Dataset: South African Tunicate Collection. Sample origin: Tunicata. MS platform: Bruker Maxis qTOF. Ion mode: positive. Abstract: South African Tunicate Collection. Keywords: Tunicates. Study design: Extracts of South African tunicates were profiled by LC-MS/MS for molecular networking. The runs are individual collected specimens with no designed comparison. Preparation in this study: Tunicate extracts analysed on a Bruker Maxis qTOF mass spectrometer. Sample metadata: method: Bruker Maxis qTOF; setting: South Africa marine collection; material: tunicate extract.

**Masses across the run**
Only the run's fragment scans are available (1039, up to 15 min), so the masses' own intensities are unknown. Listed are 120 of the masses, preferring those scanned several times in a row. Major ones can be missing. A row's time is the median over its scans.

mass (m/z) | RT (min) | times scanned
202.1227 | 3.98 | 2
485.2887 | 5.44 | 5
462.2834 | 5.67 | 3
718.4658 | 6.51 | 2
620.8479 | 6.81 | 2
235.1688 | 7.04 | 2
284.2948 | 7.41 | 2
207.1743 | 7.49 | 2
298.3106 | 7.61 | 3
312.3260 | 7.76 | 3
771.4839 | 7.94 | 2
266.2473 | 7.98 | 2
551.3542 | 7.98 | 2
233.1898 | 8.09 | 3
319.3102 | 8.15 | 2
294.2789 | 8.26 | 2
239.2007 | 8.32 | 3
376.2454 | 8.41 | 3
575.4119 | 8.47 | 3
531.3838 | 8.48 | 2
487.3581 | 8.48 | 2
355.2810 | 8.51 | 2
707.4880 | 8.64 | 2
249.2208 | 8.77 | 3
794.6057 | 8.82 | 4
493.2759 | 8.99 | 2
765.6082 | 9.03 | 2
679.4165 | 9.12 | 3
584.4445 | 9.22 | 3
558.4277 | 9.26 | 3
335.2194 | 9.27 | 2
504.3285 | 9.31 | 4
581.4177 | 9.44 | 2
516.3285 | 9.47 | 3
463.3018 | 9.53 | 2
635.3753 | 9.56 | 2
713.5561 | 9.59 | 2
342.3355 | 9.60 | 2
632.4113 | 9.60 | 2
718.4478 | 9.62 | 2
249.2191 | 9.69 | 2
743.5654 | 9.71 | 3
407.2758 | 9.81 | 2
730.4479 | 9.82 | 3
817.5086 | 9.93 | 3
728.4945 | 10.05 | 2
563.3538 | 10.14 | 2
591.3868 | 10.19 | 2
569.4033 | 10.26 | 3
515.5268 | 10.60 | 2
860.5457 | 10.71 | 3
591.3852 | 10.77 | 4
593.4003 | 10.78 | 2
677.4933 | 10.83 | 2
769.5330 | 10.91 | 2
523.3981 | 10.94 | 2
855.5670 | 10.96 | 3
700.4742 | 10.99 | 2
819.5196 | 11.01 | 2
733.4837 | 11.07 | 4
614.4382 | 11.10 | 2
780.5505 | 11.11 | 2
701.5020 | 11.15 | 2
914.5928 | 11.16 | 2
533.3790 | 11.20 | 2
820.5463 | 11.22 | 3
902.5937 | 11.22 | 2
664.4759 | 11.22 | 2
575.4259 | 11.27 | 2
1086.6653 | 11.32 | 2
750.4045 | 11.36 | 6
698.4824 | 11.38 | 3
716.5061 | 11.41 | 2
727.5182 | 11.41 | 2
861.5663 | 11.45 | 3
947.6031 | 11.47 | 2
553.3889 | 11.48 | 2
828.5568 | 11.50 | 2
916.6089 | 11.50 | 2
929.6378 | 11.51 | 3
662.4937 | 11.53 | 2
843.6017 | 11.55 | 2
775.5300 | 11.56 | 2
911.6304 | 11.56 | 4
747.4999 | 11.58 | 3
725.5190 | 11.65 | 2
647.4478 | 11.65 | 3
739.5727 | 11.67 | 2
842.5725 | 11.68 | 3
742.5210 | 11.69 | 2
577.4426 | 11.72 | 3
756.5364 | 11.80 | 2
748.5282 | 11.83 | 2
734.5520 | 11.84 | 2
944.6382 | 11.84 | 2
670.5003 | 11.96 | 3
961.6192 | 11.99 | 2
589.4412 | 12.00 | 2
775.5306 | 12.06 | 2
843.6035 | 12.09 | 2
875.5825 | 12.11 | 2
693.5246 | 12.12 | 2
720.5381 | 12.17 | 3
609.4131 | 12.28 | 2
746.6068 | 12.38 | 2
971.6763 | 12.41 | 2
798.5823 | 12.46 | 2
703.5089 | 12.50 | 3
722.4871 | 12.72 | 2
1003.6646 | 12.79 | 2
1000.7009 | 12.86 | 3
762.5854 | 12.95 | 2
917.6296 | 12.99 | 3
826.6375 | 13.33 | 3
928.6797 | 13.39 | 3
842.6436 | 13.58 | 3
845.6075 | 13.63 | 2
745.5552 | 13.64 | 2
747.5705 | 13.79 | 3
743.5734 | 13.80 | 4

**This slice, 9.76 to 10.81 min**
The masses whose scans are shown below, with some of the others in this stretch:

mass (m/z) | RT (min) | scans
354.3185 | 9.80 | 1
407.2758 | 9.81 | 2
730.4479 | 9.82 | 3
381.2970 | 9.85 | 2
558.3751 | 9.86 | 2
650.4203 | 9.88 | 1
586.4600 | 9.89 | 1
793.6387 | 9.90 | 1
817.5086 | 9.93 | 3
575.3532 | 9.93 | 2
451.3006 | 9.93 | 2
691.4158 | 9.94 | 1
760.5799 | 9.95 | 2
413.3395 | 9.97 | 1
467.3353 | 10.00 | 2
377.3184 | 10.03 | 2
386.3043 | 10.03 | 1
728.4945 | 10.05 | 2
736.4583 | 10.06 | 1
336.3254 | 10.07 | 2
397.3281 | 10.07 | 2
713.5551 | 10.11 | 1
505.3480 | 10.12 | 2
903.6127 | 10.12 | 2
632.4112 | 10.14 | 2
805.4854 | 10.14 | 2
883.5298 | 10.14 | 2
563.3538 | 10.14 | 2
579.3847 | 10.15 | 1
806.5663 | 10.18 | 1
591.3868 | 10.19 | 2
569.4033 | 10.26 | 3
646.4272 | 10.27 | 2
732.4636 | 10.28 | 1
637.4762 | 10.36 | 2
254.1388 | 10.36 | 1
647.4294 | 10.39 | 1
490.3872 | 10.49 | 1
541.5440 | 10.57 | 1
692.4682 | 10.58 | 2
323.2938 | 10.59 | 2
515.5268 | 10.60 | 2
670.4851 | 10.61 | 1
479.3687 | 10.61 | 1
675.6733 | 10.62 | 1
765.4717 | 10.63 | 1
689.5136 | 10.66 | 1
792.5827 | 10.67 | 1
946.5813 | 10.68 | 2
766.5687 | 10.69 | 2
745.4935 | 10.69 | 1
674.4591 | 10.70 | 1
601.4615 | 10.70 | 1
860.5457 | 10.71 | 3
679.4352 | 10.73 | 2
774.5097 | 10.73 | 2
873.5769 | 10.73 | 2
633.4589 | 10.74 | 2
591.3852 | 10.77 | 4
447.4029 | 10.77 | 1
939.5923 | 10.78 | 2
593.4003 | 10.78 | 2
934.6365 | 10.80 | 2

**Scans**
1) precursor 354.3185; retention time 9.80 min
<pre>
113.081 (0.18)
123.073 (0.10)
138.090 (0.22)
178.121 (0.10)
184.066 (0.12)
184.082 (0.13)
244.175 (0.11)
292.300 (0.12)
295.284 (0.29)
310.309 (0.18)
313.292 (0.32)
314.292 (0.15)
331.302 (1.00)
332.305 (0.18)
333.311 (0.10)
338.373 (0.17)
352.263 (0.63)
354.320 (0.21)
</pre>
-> Formula: undetermined. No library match.

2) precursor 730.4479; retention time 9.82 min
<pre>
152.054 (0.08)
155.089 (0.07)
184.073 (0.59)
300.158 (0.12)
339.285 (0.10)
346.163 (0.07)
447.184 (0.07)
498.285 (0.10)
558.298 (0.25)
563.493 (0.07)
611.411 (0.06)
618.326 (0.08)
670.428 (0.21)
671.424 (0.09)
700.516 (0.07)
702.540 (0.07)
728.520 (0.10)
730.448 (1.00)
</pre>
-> The ion is best explained as C41H65NO8P+.

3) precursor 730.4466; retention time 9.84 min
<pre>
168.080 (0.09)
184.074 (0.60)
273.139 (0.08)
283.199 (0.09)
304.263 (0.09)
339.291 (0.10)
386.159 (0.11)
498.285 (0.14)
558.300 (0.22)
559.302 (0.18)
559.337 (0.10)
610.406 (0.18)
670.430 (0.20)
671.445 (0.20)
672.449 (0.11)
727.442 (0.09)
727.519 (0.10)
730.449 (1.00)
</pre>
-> Formula only (level 4): ion C41H65NO8P+; adduct uncertain.

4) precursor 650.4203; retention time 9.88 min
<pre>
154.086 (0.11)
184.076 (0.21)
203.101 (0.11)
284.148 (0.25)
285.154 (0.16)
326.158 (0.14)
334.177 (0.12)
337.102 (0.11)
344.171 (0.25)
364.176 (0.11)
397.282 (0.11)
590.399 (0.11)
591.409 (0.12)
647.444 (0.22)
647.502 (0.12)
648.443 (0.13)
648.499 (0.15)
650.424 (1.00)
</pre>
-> ether phosphatidylcholine; PC O-28:7; C36H60NO7P; [M+H]+. Sum composition; the individual chains are not resolved.

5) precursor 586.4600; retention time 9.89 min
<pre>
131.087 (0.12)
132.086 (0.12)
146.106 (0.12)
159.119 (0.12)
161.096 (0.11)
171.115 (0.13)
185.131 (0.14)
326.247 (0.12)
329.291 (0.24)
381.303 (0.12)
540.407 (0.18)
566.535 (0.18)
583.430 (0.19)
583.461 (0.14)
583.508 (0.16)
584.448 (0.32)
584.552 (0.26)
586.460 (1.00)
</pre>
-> Low-mass fragments fit 131.087 C10H11+. Formula: undetermined. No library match.

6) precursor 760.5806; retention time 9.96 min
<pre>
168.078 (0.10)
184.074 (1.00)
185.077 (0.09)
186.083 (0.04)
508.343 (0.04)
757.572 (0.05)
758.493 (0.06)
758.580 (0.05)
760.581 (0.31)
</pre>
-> phosphatidylcholine; PC 34:1; C42H82NO8P; [M+H]+.

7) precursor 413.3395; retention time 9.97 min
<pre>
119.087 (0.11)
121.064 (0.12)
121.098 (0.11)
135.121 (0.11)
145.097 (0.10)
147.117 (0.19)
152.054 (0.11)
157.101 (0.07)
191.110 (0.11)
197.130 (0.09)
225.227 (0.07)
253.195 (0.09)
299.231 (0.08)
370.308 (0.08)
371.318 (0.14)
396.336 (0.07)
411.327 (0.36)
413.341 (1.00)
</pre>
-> Best ion formula, uncertain: C28H45O2+.

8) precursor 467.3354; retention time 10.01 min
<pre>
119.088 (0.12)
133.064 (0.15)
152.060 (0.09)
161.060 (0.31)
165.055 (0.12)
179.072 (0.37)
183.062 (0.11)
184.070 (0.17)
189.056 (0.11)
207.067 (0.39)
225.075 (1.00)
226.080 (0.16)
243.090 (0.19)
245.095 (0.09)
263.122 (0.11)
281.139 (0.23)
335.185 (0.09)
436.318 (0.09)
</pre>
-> Best ion formula, uncertain: C27H47O6+.

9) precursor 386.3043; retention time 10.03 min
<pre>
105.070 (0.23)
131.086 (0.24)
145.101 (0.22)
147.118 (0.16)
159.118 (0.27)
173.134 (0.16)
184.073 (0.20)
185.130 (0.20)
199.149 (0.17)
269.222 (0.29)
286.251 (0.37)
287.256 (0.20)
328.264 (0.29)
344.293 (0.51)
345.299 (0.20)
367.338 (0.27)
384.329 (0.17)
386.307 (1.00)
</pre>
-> Precursor loses C2H2O to 344.293. Low-mass fragments fit 159.118 C12H15+, 145.101 C11H13+, 131.086 C10H11+, 105.070 C8H9+. Formula: undetermined. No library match.

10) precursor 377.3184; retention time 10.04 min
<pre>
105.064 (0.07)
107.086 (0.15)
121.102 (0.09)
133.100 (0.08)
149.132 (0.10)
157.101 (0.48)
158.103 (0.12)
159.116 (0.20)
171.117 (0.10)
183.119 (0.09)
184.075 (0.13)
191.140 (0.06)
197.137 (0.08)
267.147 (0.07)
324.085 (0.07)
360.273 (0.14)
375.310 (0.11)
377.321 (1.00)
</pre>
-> Low-mass fragments fit 171.117 C13H15+, 121.102 C9H13+, 107.086 C8H11+. Formula: undetermined. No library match.

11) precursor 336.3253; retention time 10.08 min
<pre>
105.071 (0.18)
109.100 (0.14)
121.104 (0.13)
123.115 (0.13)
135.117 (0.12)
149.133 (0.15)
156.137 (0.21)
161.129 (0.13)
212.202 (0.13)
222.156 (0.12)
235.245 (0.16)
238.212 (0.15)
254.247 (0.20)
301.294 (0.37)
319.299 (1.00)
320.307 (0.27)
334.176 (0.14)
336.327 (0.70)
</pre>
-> Precursor loses NH3 to 319.299. Best ion formula, uncertain: C22H42NO+.

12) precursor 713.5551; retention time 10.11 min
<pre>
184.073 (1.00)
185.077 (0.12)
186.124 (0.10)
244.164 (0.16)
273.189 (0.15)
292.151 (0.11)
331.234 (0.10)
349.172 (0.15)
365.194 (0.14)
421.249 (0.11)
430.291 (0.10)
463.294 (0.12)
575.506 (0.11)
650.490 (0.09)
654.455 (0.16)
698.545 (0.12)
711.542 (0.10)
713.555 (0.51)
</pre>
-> Precursor ion composition C40H78N2O6P+; no structure assigned.

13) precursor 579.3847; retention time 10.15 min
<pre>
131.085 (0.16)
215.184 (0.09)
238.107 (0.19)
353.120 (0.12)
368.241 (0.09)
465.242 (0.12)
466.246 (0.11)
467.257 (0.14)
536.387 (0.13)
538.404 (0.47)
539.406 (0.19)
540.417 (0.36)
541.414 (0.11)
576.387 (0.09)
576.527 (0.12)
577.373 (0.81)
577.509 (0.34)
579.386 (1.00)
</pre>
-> Formula: undetermined. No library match.

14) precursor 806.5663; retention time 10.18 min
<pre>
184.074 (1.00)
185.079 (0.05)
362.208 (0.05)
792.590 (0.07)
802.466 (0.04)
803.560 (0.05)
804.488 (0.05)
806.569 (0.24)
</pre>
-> Likely formula C46H80NO8P ([M+H]+, ion C46H81NO8P+). Likely class: Glycerophospholipids.

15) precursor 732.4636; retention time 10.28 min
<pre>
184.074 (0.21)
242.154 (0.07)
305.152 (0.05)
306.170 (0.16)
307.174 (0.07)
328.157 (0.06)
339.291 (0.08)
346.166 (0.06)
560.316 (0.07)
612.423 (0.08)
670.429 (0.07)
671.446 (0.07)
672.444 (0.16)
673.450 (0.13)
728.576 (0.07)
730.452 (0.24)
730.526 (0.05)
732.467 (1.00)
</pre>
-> Level 4: C41H67NO8P+.

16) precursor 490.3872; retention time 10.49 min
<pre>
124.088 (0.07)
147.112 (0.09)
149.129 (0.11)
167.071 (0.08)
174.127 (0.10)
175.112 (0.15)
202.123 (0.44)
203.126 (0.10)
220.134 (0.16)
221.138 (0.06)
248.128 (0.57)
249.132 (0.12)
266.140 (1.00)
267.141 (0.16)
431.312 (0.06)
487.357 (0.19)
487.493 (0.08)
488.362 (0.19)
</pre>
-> Best ion formula, uncertain: C30H52NO4+.

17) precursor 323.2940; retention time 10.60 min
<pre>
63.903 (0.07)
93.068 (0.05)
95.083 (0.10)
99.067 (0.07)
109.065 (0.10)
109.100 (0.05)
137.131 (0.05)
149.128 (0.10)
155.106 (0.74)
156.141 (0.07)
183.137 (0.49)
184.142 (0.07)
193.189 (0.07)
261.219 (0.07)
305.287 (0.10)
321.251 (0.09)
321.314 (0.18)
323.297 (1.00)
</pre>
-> Likely formula C21H38O2 ([M+H]+, ion C21H39O2+). A better scan would help confirm this.
Candidates for C21H38O2 [M+H]+, with the chance of each: decyl undec-10-ynoate, C#CCCCCCCCCC(=O)OCCCCCCCCCC, p=0.16; 3-Hexadecyl-5-methylfuran-2(5H)-one, CCCCCCCCCCCCCCCCC1=CC(C)OC1=O, p=0.05; other, p=0.79

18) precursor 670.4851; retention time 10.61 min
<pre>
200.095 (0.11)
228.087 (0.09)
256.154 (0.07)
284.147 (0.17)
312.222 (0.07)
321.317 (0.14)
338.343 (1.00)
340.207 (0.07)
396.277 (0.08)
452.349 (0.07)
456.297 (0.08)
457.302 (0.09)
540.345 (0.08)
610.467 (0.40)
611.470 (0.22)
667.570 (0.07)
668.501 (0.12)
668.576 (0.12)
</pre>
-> Precursor loses C2H4O2 to 610.467. Formula candidates: C37H69NO7P+, score 0.11. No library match.

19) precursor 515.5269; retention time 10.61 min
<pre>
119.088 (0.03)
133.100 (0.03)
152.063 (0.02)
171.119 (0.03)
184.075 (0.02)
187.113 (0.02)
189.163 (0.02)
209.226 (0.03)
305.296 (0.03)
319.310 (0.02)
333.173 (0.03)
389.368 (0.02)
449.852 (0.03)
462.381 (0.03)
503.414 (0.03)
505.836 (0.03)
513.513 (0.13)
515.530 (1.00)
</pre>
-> Formula candidates: C35H67N2+, score 0.10. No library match.

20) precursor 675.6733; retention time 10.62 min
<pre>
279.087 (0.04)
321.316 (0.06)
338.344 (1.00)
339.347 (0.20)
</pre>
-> Composition C44H87N2O2+; not identified further. Likely class: Fatty Acyls.

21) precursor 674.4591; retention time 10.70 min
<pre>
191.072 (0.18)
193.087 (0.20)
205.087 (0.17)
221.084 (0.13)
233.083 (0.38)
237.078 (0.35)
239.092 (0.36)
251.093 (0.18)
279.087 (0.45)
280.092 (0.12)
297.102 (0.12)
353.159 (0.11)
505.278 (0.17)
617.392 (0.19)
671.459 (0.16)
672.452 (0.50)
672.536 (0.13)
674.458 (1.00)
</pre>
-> Formula candidates: C39H64NO8+, score 0.11. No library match.

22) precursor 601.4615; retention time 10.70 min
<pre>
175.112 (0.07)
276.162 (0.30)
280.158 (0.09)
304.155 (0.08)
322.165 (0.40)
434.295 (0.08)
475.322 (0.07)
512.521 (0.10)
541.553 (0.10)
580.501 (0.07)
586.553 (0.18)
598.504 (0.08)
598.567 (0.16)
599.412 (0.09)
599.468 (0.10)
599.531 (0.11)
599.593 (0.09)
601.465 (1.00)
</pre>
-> Formula: undetermined. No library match.

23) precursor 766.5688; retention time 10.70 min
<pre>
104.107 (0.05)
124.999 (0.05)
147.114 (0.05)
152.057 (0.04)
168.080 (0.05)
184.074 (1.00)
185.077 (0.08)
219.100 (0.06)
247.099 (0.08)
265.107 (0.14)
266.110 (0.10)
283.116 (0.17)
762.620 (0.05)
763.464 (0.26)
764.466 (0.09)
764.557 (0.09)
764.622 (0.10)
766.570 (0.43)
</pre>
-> Best ion formula, uncertain: C44H81NO7P+.

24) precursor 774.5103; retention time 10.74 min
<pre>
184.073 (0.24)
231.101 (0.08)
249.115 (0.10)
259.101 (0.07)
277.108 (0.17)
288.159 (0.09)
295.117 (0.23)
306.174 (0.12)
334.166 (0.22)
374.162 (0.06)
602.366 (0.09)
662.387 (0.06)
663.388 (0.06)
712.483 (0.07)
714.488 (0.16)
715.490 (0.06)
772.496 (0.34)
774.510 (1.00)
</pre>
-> Level 3: PC 36:8 | C44H72NO8P | [M+H]+.

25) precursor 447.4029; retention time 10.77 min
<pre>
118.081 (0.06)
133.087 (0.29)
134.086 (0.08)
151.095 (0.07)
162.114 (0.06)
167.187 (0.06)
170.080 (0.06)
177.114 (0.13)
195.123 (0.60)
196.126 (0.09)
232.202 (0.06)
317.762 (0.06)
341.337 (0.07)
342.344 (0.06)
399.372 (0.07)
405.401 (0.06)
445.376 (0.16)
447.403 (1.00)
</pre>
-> Likely formula C26H54O5 ([M+H]+, ion C26H55O5+).
Candidates for C26H54O5 [M+H]+, with the chance of each: 2-[2-[2-(2-octadecoxyethoxy)ethoxy]ethoxy]ethanol, CCCCCCCCCCCCCCCCCCOCCOCCOCCOCCO, p=0.46; other, p=0.54

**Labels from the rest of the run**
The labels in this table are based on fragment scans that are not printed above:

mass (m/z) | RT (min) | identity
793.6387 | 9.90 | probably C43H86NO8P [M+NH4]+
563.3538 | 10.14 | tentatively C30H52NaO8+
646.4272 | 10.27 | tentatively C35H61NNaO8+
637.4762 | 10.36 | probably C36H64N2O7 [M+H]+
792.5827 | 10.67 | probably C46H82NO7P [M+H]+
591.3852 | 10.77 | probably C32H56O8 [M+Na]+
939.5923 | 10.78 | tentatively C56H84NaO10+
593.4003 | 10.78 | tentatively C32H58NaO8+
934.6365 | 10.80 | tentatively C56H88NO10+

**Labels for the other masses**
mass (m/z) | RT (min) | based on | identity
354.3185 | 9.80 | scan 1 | unknown
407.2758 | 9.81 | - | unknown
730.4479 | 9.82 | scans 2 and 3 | C41H65NO8P+
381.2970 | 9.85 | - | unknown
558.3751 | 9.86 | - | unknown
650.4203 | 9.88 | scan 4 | PC O-28:7, C36H60NO7P [M+H]+
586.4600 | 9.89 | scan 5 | unknown
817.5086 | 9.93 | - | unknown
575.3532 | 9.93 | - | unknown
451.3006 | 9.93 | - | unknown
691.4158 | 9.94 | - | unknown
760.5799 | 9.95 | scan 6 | PC 34:1, C42H82NO8P [M+H]+
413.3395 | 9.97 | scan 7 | tentatively C28H45O2+
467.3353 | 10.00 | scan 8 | tentatively C27H47O6+
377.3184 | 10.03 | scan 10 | unknown
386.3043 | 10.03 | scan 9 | unknown
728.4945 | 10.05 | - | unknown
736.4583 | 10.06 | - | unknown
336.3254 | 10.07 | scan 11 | tentatively C22H42NO+
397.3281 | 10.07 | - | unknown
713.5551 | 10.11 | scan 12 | C40H78N2O6P+
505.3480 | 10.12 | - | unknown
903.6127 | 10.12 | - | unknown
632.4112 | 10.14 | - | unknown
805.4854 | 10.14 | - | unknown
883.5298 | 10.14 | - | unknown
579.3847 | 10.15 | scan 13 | unknown
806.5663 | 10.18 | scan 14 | probably C46H80NO8P [M+H]+
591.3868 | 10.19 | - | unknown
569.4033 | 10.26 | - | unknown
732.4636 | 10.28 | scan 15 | C41H67NO8P+
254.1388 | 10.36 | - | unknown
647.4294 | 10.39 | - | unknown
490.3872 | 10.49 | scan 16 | tentatively C30H52NO4+
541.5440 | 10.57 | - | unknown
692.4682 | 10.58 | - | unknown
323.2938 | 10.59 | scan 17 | probably C21H38O2 [M+H]+
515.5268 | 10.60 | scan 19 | unknown
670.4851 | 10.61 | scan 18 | unknown
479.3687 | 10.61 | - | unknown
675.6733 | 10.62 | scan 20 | C44H87N2O2+
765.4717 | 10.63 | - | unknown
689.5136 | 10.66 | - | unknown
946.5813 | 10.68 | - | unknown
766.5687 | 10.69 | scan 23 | tentatively C44H81NO7P+
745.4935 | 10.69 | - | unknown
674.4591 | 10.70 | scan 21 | unknown
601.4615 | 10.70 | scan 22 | unknown
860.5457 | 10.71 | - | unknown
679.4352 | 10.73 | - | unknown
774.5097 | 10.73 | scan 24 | PC 36:8, C44H72NO8P [M+H]+
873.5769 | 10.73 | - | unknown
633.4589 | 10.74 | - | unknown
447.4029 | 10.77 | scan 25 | probably C26H54O5 [M+H]+